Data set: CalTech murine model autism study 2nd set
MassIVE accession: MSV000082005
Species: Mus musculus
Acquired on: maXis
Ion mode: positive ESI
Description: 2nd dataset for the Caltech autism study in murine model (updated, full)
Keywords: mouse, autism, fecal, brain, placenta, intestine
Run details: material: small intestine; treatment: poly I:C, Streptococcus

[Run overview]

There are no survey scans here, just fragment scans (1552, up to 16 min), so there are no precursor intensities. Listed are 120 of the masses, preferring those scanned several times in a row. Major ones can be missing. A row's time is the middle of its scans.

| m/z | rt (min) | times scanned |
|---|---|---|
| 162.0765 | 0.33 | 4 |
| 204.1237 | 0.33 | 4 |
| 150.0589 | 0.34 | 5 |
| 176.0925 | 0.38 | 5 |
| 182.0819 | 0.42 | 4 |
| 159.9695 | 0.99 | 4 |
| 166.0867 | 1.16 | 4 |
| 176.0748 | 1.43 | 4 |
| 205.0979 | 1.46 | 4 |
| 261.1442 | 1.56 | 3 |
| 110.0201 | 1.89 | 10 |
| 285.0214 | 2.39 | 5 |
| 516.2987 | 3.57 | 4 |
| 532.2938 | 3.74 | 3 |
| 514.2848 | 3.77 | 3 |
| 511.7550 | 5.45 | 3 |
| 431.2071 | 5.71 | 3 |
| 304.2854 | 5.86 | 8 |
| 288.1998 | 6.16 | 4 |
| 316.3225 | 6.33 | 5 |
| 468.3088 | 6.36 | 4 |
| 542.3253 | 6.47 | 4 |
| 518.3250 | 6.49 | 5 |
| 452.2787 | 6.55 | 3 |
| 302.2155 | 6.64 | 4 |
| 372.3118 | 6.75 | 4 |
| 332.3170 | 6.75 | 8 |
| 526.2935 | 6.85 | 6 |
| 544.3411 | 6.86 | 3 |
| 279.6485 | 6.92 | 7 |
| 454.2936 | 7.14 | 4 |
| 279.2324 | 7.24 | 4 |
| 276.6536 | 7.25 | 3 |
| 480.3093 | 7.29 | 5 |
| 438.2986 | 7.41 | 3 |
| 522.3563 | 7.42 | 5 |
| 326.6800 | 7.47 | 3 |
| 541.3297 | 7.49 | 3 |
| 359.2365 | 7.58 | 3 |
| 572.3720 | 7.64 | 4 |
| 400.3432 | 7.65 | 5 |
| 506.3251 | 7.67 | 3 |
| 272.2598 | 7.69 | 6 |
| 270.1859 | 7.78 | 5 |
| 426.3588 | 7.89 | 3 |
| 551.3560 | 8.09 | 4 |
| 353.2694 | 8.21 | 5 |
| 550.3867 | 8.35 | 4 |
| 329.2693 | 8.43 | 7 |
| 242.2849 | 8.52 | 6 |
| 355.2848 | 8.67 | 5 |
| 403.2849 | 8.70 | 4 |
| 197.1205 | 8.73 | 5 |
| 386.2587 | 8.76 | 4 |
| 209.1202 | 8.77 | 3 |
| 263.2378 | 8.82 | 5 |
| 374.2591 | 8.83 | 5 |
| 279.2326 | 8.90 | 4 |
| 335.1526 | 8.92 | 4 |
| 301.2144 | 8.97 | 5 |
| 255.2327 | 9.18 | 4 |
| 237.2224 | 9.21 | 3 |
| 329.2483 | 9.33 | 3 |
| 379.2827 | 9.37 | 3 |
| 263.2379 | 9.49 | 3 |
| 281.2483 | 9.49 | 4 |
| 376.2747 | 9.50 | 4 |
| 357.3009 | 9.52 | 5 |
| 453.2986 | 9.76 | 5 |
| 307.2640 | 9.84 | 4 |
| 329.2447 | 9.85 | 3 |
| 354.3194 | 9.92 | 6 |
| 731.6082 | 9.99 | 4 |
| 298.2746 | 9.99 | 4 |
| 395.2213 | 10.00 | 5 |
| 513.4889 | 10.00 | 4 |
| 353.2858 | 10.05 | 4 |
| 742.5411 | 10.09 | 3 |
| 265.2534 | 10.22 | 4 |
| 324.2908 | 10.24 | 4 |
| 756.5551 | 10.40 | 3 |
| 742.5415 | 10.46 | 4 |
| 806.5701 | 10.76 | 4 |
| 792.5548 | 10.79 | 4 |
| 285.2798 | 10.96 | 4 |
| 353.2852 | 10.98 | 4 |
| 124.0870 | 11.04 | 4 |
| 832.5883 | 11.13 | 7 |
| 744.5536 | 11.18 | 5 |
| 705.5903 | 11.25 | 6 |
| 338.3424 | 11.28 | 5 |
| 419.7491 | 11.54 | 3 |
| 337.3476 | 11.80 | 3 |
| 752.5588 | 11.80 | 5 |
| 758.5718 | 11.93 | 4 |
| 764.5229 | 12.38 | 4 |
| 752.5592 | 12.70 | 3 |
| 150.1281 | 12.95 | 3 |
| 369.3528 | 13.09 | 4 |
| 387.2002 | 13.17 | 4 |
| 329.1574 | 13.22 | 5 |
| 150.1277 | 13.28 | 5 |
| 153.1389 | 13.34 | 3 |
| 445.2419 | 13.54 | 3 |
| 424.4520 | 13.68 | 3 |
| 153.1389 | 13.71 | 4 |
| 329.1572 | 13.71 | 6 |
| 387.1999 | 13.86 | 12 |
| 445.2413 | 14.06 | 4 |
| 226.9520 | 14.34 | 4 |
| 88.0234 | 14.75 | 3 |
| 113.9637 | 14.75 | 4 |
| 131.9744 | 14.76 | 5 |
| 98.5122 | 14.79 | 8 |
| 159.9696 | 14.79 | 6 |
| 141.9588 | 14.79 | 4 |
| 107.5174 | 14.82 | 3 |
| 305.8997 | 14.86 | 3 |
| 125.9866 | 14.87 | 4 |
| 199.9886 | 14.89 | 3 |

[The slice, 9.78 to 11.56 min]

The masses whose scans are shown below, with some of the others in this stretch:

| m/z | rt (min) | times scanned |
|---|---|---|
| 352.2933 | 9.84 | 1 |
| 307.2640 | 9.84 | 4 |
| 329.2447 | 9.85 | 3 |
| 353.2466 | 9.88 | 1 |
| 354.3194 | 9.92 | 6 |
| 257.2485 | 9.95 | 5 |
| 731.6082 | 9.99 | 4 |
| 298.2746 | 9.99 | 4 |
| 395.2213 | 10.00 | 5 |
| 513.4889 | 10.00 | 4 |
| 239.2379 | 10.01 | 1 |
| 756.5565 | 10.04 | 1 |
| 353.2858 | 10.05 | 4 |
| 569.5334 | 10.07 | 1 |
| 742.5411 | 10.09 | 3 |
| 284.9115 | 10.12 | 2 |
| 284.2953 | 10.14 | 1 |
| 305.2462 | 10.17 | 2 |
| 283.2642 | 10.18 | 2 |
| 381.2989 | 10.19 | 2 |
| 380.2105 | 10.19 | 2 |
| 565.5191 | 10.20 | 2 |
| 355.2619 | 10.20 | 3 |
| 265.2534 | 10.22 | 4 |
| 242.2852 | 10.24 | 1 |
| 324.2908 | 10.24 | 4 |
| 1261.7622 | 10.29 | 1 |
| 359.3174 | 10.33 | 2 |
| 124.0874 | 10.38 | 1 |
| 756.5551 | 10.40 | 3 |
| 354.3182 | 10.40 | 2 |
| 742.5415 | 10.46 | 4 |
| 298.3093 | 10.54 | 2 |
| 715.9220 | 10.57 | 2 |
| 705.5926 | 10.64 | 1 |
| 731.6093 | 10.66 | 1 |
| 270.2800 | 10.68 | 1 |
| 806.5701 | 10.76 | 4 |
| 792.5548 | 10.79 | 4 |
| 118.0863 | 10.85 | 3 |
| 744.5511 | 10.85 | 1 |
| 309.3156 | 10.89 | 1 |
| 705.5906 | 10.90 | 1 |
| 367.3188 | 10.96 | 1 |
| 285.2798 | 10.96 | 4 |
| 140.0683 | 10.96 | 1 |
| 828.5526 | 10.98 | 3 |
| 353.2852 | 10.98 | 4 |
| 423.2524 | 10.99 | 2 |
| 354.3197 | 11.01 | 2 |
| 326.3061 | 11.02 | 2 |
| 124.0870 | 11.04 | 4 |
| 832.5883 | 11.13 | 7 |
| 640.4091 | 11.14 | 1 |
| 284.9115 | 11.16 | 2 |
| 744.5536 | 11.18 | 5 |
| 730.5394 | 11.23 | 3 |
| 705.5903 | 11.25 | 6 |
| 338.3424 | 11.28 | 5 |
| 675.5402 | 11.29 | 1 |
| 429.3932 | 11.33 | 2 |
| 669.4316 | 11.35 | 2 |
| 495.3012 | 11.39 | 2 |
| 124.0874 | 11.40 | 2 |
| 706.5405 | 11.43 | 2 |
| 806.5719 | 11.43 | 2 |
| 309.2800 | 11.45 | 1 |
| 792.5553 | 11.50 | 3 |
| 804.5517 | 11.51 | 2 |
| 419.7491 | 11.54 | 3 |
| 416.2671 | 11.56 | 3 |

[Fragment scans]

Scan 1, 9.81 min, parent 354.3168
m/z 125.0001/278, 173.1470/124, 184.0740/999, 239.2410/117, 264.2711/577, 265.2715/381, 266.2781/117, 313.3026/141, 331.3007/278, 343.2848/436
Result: Unknown.

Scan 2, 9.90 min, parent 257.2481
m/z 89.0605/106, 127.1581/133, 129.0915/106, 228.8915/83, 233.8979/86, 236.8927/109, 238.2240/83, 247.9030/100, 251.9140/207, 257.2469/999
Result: Tentative composition C16H33O2+.

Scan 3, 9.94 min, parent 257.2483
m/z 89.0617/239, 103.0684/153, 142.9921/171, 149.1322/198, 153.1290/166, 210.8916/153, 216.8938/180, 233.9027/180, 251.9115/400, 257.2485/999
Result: Tentative composition C16H33O2+. May be an in-source fragment. Some main peaks are unassigned, so the spectrum may be mixed.

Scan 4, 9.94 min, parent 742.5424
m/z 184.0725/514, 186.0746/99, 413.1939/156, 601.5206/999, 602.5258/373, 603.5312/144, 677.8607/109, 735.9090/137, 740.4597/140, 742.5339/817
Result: Tentative composition C41H77NO8P+.
Fragment ions: 184.0725 C5H15NO4P+ | 413.1939 C20H32NO6P+• | 601.5206 C39H69O4+ (C2H8NO4P lost) | 742.5339 precursor

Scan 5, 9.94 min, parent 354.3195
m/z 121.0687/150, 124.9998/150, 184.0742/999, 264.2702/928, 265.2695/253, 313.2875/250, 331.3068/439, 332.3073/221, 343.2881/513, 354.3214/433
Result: Unassigned.

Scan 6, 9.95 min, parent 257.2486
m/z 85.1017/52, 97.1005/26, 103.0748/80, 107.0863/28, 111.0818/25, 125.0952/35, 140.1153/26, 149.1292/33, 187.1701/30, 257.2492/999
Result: The ion is C16H33O2+. May be an in-source fragment.

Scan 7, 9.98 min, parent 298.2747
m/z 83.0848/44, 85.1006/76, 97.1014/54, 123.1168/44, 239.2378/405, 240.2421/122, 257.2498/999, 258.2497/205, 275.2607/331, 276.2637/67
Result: The ion is C18H36NO2+. A better scan would help confirm this.

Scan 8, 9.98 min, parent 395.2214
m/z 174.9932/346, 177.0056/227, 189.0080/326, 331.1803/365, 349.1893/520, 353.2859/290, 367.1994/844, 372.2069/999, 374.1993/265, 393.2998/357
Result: Probably not a sample metabolite as such: iron adduct ion, FeC17H38N3O2Na+.

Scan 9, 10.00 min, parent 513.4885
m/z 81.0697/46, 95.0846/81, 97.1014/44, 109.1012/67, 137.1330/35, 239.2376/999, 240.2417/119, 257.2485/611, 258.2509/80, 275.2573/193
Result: The ion is C32H65O4+.
Fragment ions: 81.0697 C6H9+ | 95.0846 C7H11+ | 97.1014 C7H13+ | 109.1012 C8H13+ | 239.2376 C16H31O+ | 257.2485 C16H33O2+ | 275.2573 C16H35O3+

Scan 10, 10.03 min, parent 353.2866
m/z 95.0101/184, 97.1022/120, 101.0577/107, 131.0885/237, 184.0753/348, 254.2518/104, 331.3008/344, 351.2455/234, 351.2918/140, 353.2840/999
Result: Fragments with one fitting formula: 97.1022 C7H13+.

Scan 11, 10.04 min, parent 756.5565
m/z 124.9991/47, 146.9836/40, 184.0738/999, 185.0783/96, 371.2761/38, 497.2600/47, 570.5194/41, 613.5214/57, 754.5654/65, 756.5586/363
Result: Ion C42H79NO8P+, likely [M+H]+ of C42H78NO8P; structure open. Likely class: Glycerophospholipids. A better scan would help confirm this.
Fragment ions: 124.9991 C2H6O4P+ | 146.9836 C4H4O4P+ | 184.0738 C5H15NO4P+ | 613.5214 C40H69O4+ | 756.5586 precursor

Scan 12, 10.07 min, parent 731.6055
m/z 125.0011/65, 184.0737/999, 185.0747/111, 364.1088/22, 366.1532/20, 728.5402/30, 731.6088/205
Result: Fragments are those of a sphingomyelin. Mass fits SM 36:1;O2, C41H83N2O6P, as [M+H]+.
Fragment ions: 184.0737 C5H15NO4P+ | 731.6088 precursor

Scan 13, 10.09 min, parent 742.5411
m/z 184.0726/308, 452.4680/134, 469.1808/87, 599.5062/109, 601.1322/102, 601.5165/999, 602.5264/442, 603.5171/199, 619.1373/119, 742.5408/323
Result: Tentative composition C41H77NO8P+.
Fragment ions: 184.0726 C5H15NO4P+ | 599.5062 C39H67O4+ | 601.5165 C39H69O4+ (C2H8NO4P lost) | 602.5264 C35H73NO4P+ (C6H4O4 lost) | 742.5408 precursor

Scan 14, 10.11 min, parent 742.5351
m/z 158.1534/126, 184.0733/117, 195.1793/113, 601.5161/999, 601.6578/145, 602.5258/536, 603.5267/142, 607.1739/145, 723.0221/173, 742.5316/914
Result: Precursor ion composition C41H77NO8P+; no structure assigned.
Fragment ions: 158.1534 C9H20NO+ | 184.0733 C5H15NO4P+ | 601.5161 C39H69O4+ (C2H8NO4P lost) | 602.5258 C35H73NO4P+ (C6H4O4 lost) | 742.5316 precursor

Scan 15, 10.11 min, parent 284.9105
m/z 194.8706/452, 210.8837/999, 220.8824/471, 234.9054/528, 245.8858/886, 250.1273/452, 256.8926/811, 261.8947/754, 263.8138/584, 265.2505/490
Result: Likely inorganic or metal-containing ion. A better scan would help confirm this.

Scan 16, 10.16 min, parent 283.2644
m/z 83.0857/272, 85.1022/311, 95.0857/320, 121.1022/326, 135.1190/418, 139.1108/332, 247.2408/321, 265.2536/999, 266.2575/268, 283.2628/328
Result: A weak lead: FA 18:1, C18H34O2, [M+H]+.
Fragment ions: 83.0857 C6H11+ | 85.1022 C6H13+ (C12H22O2 lost) | 95.0857 C7H11+ (C11H24O2 lost) | 121.1022 C9H13+ | 139.1108 C9H15O+ (C9H20O lost) | 247.2408 C18H31+ (2 H2O lost) | 265.2536 C18H33O+ (H2O lost) | 283.2628 precursor

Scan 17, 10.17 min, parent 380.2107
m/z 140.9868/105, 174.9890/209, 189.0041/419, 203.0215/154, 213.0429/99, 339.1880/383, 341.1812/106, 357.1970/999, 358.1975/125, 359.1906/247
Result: Likely metal adduct ion.

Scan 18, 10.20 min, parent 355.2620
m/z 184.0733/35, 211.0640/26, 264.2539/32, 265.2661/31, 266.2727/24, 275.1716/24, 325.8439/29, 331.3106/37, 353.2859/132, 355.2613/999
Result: The ion is C22H36NaO2+. This ion alone may not settle the call.

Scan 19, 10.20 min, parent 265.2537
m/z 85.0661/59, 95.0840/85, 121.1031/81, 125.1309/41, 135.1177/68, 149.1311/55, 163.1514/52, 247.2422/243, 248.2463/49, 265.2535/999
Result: Elutes with scan 16, and together they fit one molecule, C18H34O2, as [M+H]+ there and [M+H-H2O]+ here. So this ion is probably C18H33O+.

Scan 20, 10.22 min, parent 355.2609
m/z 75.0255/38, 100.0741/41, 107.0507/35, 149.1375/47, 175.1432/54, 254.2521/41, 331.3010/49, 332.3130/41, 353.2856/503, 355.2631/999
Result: The ion is C22H36NaO2+. This ion alone may not settle the call.

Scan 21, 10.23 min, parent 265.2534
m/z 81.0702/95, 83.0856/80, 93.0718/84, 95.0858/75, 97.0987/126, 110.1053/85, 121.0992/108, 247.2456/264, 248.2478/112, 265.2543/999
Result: Elutes with scan 16, and together they fit one molecule, C18H34O2, as [M+H]+ there and [M+H-H2O]+ here. The ion is then C18H33O+.

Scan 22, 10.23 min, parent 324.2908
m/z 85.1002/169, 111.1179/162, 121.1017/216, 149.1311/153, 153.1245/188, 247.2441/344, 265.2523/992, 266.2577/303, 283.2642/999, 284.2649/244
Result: Tentative composition C20H38NO2+.
Fragment ions: 85.1002 C6H13+ | 111.1179 C8H15+ | 121.1017 C9H13+ | 265.2523 C18H33O+ (C2H5NO lost) | 283.2642 C18H35O2+ (C2H3N lost)

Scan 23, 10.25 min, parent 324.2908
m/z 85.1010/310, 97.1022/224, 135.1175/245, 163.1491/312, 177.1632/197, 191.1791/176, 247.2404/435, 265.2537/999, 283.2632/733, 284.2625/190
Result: Tentative composition C20H38NO2+.
Fragment ions: 85.1010 C6H13+ | 97.1022 C7H13+ | 135.1175 C10H15+ (C10H23NO2 lost) | 163.1491 C12H19+ (C8H19NO2 lost) | 177.1632 C13H21+ (C7H17NO2 lost) | 191.1791 C14H23+ (C6H15NO2 lost) | 265.2537 C18H33O+ (C2H5NO lost) | 283.2632 C18H35O2+ (C2H3N lost)

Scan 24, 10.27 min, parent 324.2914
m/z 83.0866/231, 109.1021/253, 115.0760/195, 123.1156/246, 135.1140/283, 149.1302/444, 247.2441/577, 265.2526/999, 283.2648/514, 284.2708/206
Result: Tentative composition C20H38NO2+.
Fragment ions: 83.0866 C6H11+ | 109.1021 C8H13+ | 115.0760 C6H11O2+ | 265.2526 C18H33O+ (C2H5NO lost) | 283.2648 C18H35O2+ (C2H3N lost)

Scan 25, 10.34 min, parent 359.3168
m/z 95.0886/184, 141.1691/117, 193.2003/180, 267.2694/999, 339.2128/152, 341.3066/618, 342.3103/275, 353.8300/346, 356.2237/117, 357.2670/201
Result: Ion C21H43O4+, likely [M+H]+ of C21H42O4; structure open.
Fragment ions: 267.2694 C18H35O+ (C3H8O3 lost) | 341.3066 C21H41O3+ (H2O lost)

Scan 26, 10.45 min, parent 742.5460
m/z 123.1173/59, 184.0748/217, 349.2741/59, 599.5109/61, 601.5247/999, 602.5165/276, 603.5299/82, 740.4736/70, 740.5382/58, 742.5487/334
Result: Losses from the precursor: C2H8NO4P to 601.5247. Fragments with one fitting formula: 123.1173 C9H15+.

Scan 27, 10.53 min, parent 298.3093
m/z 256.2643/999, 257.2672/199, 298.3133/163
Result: Ion C19H40NO+, likely [M+H]+ of C19H39NO; structure open. A better scan would help confirm this.
Fragment ions: 256.2643 C16H34NO+ (C3H6 lost) | 298.3133 precursor

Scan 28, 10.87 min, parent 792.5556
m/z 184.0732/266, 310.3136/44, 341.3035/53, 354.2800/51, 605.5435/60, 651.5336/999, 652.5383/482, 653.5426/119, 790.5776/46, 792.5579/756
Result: The ion is C45H79NO8P+.

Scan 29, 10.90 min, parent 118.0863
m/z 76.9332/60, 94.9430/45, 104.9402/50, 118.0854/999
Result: Tentative composition C5H12NO2+. A better scan would help confirm this.

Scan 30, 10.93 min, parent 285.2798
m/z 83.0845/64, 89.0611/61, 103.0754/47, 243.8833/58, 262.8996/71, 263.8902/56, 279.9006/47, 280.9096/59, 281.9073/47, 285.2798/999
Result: Tentative composition C18H37O2+.

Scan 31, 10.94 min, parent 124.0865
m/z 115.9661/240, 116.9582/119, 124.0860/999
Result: Tentative composition C6H10N3+. A better scan would help confirm this.

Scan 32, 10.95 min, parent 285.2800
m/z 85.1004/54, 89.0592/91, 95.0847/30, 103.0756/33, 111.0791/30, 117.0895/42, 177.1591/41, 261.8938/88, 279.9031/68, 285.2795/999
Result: The ion is C18H37O2+.

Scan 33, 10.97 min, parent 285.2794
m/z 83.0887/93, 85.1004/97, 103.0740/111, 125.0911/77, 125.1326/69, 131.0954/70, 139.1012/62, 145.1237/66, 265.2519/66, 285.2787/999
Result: The ion is C18H37O2+.

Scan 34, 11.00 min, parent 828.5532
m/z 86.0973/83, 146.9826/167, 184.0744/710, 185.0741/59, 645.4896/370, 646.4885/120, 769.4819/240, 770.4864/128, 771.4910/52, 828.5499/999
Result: Tentative composition C46H80NNaO8P+.
Fragment ions: 86.0973 C5H12N+ | 146.9826 C2H5NaO4P+ | 769.4819 C43H71NaO8P+ (C3H9N lost) | 770.4864 C43H72NaO8P+• | 828.5499 precursor

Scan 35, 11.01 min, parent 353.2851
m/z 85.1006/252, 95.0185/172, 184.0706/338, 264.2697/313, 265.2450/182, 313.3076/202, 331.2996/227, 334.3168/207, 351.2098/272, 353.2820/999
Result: Fragments with one fitting formula: 85.1006 C6H13+.

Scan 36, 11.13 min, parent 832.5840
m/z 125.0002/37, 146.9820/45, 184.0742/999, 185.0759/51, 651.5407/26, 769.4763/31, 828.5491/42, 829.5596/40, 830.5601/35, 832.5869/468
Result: Probably PC 40:7, C48H82NO8P, as [M+H]+. A better scan would help confirm this.
Fragment ions: 184.0742 C5H15NO4P+ | 832.5869 precursor

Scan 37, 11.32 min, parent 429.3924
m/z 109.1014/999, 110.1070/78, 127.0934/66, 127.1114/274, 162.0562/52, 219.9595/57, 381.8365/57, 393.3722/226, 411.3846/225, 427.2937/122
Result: Ion C26H53O4+, likely [M+H]+ of C26H52O4; structure open. Likely class: Fatty Acyls.
Fragment ions: 109.1014 C8H13+ | 127.1114 C8H15O+ | 393.3722 C26H49O2+ (2 H2O lost) | 411.3846 C26H51O3+ (H2O lost)

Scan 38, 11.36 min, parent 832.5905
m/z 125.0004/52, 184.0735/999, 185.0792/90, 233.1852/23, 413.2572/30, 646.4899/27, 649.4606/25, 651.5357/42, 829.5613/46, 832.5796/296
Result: Fragments are those of a phosphatidylcholine. Mass fits PC 40:7, C48H82NO8P, as [M+H]+. Sum composition; the individual chains are not resolved.
Fragment ions: 125.0004 C2H6O4P+ | 184.0735 C5H15NO4P+ | 832.5796 precursor

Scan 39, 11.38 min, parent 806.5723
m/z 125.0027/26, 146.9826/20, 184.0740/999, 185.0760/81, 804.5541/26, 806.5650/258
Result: Ion C46H81NO8P+, likely [M+H]+ of C46H80NO8P; structure open.
Fragment ions: 184.0740 C5H15NO4P+ | 806.5650 precursor

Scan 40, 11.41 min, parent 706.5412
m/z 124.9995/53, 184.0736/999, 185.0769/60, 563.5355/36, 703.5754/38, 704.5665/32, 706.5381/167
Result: phosphatidylcholine; PC 30:0; C38H76NO8P; [M+H]+. Sum composition; the individual chains are not resolved.
Fragment ions: 124.9995 C2H6O4P+ | 184.0736 C5H15NO4P+ | 706.5381 precursor

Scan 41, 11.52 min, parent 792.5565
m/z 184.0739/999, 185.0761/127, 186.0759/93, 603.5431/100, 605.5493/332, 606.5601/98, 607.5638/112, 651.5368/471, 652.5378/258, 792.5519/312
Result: The ion is C45H79NO8P+. Likely class: Glycerophospholipids.
Fragment ions: 184.0739 C5H15NO4P+ | 605.5493 C39H73O4+ (C6H6NO4P lost) | 607.5638 C39H75O4+ (C6H4NO4P lost) | 651.5368 C43H71O4+ (C2H8NO4P lost) | 792.5519 precursor

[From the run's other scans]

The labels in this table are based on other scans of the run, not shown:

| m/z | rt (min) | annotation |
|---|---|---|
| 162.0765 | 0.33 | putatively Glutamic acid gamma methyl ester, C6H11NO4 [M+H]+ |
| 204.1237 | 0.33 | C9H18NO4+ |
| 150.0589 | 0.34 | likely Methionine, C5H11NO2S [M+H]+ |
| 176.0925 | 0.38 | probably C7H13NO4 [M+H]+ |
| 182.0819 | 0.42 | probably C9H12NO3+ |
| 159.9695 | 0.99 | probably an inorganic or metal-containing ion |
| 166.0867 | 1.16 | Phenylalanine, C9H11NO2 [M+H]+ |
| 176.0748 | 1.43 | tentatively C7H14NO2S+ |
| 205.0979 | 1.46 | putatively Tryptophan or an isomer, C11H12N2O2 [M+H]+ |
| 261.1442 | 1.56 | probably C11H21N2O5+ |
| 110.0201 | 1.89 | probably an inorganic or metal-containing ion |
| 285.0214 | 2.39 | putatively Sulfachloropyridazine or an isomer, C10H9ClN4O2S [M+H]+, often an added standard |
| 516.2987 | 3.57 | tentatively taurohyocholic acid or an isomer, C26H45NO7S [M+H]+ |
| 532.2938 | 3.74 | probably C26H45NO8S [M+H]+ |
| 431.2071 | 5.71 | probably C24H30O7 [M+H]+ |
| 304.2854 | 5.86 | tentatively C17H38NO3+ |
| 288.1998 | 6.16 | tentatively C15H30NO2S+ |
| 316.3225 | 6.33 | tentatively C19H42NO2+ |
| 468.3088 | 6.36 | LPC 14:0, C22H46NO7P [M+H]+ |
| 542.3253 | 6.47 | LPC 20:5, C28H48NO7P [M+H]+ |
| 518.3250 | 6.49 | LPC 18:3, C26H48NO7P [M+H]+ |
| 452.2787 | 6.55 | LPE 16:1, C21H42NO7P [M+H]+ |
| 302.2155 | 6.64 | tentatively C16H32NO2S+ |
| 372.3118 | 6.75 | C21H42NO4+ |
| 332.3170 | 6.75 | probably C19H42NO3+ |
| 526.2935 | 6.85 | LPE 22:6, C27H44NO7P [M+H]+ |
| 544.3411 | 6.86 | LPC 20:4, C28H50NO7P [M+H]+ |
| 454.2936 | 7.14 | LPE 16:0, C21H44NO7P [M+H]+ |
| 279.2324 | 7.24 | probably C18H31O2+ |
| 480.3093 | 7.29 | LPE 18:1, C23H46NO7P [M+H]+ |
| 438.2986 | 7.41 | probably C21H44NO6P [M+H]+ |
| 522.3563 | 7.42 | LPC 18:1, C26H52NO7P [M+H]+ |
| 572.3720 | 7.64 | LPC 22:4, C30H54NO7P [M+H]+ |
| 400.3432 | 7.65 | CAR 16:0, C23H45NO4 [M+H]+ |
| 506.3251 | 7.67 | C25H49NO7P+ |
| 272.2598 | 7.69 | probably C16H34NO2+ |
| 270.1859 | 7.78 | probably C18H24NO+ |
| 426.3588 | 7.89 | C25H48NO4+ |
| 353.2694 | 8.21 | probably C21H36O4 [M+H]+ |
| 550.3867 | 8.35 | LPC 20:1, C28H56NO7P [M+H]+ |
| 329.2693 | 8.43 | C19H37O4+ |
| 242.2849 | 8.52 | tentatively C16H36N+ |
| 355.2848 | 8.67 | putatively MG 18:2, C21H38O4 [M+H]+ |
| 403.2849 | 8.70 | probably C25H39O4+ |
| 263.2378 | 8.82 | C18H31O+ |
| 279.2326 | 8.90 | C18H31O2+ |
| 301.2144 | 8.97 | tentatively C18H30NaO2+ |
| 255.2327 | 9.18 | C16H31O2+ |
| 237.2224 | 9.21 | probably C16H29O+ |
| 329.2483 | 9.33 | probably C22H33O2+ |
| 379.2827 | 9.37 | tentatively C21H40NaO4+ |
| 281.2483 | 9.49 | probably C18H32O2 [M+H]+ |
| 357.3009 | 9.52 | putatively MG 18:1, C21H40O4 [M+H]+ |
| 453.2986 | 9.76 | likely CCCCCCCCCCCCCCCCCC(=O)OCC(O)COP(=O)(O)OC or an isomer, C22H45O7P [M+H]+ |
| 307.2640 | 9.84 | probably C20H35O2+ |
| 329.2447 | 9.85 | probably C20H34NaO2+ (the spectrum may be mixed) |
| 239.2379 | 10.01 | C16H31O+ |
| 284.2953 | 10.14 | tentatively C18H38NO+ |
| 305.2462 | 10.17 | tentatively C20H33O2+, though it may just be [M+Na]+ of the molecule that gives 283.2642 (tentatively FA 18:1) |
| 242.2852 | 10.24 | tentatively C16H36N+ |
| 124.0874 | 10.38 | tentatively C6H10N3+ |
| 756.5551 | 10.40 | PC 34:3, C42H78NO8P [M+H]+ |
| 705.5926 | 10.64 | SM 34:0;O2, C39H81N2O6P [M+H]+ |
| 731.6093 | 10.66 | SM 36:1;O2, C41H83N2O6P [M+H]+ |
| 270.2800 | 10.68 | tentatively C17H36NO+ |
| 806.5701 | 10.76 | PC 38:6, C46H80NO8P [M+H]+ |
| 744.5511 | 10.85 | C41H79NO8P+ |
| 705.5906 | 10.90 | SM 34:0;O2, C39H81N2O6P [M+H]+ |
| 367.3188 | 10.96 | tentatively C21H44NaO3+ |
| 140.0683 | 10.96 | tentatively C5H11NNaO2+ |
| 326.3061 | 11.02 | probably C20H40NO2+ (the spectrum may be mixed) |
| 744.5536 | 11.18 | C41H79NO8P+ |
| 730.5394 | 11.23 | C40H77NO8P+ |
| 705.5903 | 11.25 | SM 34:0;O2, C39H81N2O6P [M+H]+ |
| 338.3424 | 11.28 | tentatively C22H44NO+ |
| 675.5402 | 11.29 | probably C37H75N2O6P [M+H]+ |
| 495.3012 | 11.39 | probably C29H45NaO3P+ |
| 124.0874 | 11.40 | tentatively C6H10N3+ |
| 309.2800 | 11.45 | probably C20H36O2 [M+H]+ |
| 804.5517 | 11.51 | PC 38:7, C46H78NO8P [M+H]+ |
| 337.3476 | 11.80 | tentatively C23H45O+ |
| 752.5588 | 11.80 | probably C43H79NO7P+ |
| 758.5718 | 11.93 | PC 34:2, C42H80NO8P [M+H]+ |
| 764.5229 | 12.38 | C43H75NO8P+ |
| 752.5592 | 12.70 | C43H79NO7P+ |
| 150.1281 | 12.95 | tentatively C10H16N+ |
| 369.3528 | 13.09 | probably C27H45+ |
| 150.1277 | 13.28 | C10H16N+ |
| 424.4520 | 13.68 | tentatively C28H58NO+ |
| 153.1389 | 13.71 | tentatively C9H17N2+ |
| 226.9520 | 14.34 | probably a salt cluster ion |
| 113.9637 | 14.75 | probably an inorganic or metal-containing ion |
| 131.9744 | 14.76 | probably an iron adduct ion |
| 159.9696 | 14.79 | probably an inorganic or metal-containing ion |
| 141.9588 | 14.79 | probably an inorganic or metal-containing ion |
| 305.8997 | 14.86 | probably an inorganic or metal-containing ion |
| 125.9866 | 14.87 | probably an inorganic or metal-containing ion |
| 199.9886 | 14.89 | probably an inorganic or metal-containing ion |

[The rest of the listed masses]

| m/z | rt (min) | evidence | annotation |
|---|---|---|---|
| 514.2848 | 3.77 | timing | probably [M+H-H2O]+ of the molecule that gives 532.2938 (C26H45NO8S) |
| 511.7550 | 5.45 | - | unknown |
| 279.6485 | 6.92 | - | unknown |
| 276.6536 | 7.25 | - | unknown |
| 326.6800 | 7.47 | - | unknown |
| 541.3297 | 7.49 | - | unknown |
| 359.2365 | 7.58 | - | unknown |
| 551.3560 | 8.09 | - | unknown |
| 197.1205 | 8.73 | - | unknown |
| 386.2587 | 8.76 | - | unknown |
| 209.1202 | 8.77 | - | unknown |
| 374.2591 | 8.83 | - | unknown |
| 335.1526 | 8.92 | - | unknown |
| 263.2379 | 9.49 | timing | probably [M+H-H2O]+ of the molecule that gives 281.2483 (C18H32O2) |
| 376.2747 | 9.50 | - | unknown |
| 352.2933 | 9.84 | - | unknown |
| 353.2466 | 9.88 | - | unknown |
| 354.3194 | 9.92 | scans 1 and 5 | unknown |
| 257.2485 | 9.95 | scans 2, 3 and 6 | tentatively C16H33O2+ |
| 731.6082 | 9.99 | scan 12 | SM 36:1;O2, C41H83N2O6P [M+H]+ |
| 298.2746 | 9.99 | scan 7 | probably C18H36NO2+ |
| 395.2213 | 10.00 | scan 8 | probably an iron adduct ion |
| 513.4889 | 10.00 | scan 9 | C32H65O4+ |
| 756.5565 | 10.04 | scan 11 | probably C42H78NO8P [M+H]+ |
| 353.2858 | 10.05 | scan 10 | unknown |
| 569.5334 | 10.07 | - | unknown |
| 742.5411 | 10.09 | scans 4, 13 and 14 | tentatively C41H77NO8P+ |
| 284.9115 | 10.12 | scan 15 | probably an inorganic or metal-containing ion |
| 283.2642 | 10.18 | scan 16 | tentatively FA 18:1, C18H34O2 [M+H]+ |
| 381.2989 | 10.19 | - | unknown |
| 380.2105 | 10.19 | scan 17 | probably a metal adduct ion |
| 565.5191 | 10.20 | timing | probably [2M+H]+ of the molecule that gives 283.2642 (tentatively FA 18:1) |
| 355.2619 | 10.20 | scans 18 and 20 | probably C22H36NaO2+ |
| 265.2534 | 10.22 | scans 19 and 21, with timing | probably [M+H-H2O]+ of the molecule that gives 283.2642 (tentatively FA 18:1) |
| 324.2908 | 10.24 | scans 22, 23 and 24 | tentatively C20H38NO2+ |
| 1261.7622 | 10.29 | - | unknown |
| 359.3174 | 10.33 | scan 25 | probably C21H42O4 [M+H]+ |
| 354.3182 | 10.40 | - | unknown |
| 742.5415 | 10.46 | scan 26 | unknown |
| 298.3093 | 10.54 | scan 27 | probably C19H39NO [M+H]+ |
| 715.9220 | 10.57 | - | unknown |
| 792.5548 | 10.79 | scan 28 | probably C45H79NO8P+ |
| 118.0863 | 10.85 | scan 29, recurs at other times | tentatively C5H12NO2+ (perhaps background, or a peak's tail) |
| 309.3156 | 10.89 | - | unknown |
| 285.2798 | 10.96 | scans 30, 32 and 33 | tentatively C18H37O2+ |
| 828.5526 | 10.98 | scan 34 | tentatively C46H80NNaO8P+ |
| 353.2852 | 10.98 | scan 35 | unknown |
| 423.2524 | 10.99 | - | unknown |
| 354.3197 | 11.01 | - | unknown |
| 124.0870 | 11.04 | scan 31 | tentatively C6H10N3+ |
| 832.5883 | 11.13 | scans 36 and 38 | likely PC 40:7, C48H82NO8P [M+H]+ |
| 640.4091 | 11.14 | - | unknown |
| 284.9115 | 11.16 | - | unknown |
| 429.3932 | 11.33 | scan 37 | probably C26H52O4 [M+H]+ |
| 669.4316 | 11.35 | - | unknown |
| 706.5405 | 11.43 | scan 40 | PC 30:0, C38H76NO8P [M+H]+ |
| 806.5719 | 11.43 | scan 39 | probably C46H80NO8P [M+H]+ |
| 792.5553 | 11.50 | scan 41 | C45H79NO8P+ |
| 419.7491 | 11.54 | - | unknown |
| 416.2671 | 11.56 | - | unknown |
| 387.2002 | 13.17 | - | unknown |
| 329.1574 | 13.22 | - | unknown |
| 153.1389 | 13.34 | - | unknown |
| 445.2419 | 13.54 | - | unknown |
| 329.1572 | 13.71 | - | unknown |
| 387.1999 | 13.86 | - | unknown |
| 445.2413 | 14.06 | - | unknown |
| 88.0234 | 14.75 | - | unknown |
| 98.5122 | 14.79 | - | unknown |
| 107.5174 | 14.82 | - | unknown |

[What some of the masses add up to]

- At 3.74 min, 2 masses probably come from one molecule, C26H45NO8S: 532.2938 [M+H]+ and 514.2848 [M+H-H2O]+.
- At 9.49 min, 2 masses probably come from one molecule, C18H32O2: 281.2483 [M+H]+ and 263.2379 [M+H-H2O]+.
- At 10.18 min, 3 masses probably come from one molecule, tentatively FA 18:1 (C18H34O2): 283.2642 [M+H]+, 265.2534 [M+H-H2O]+ and 565.5191 [2M+H]+.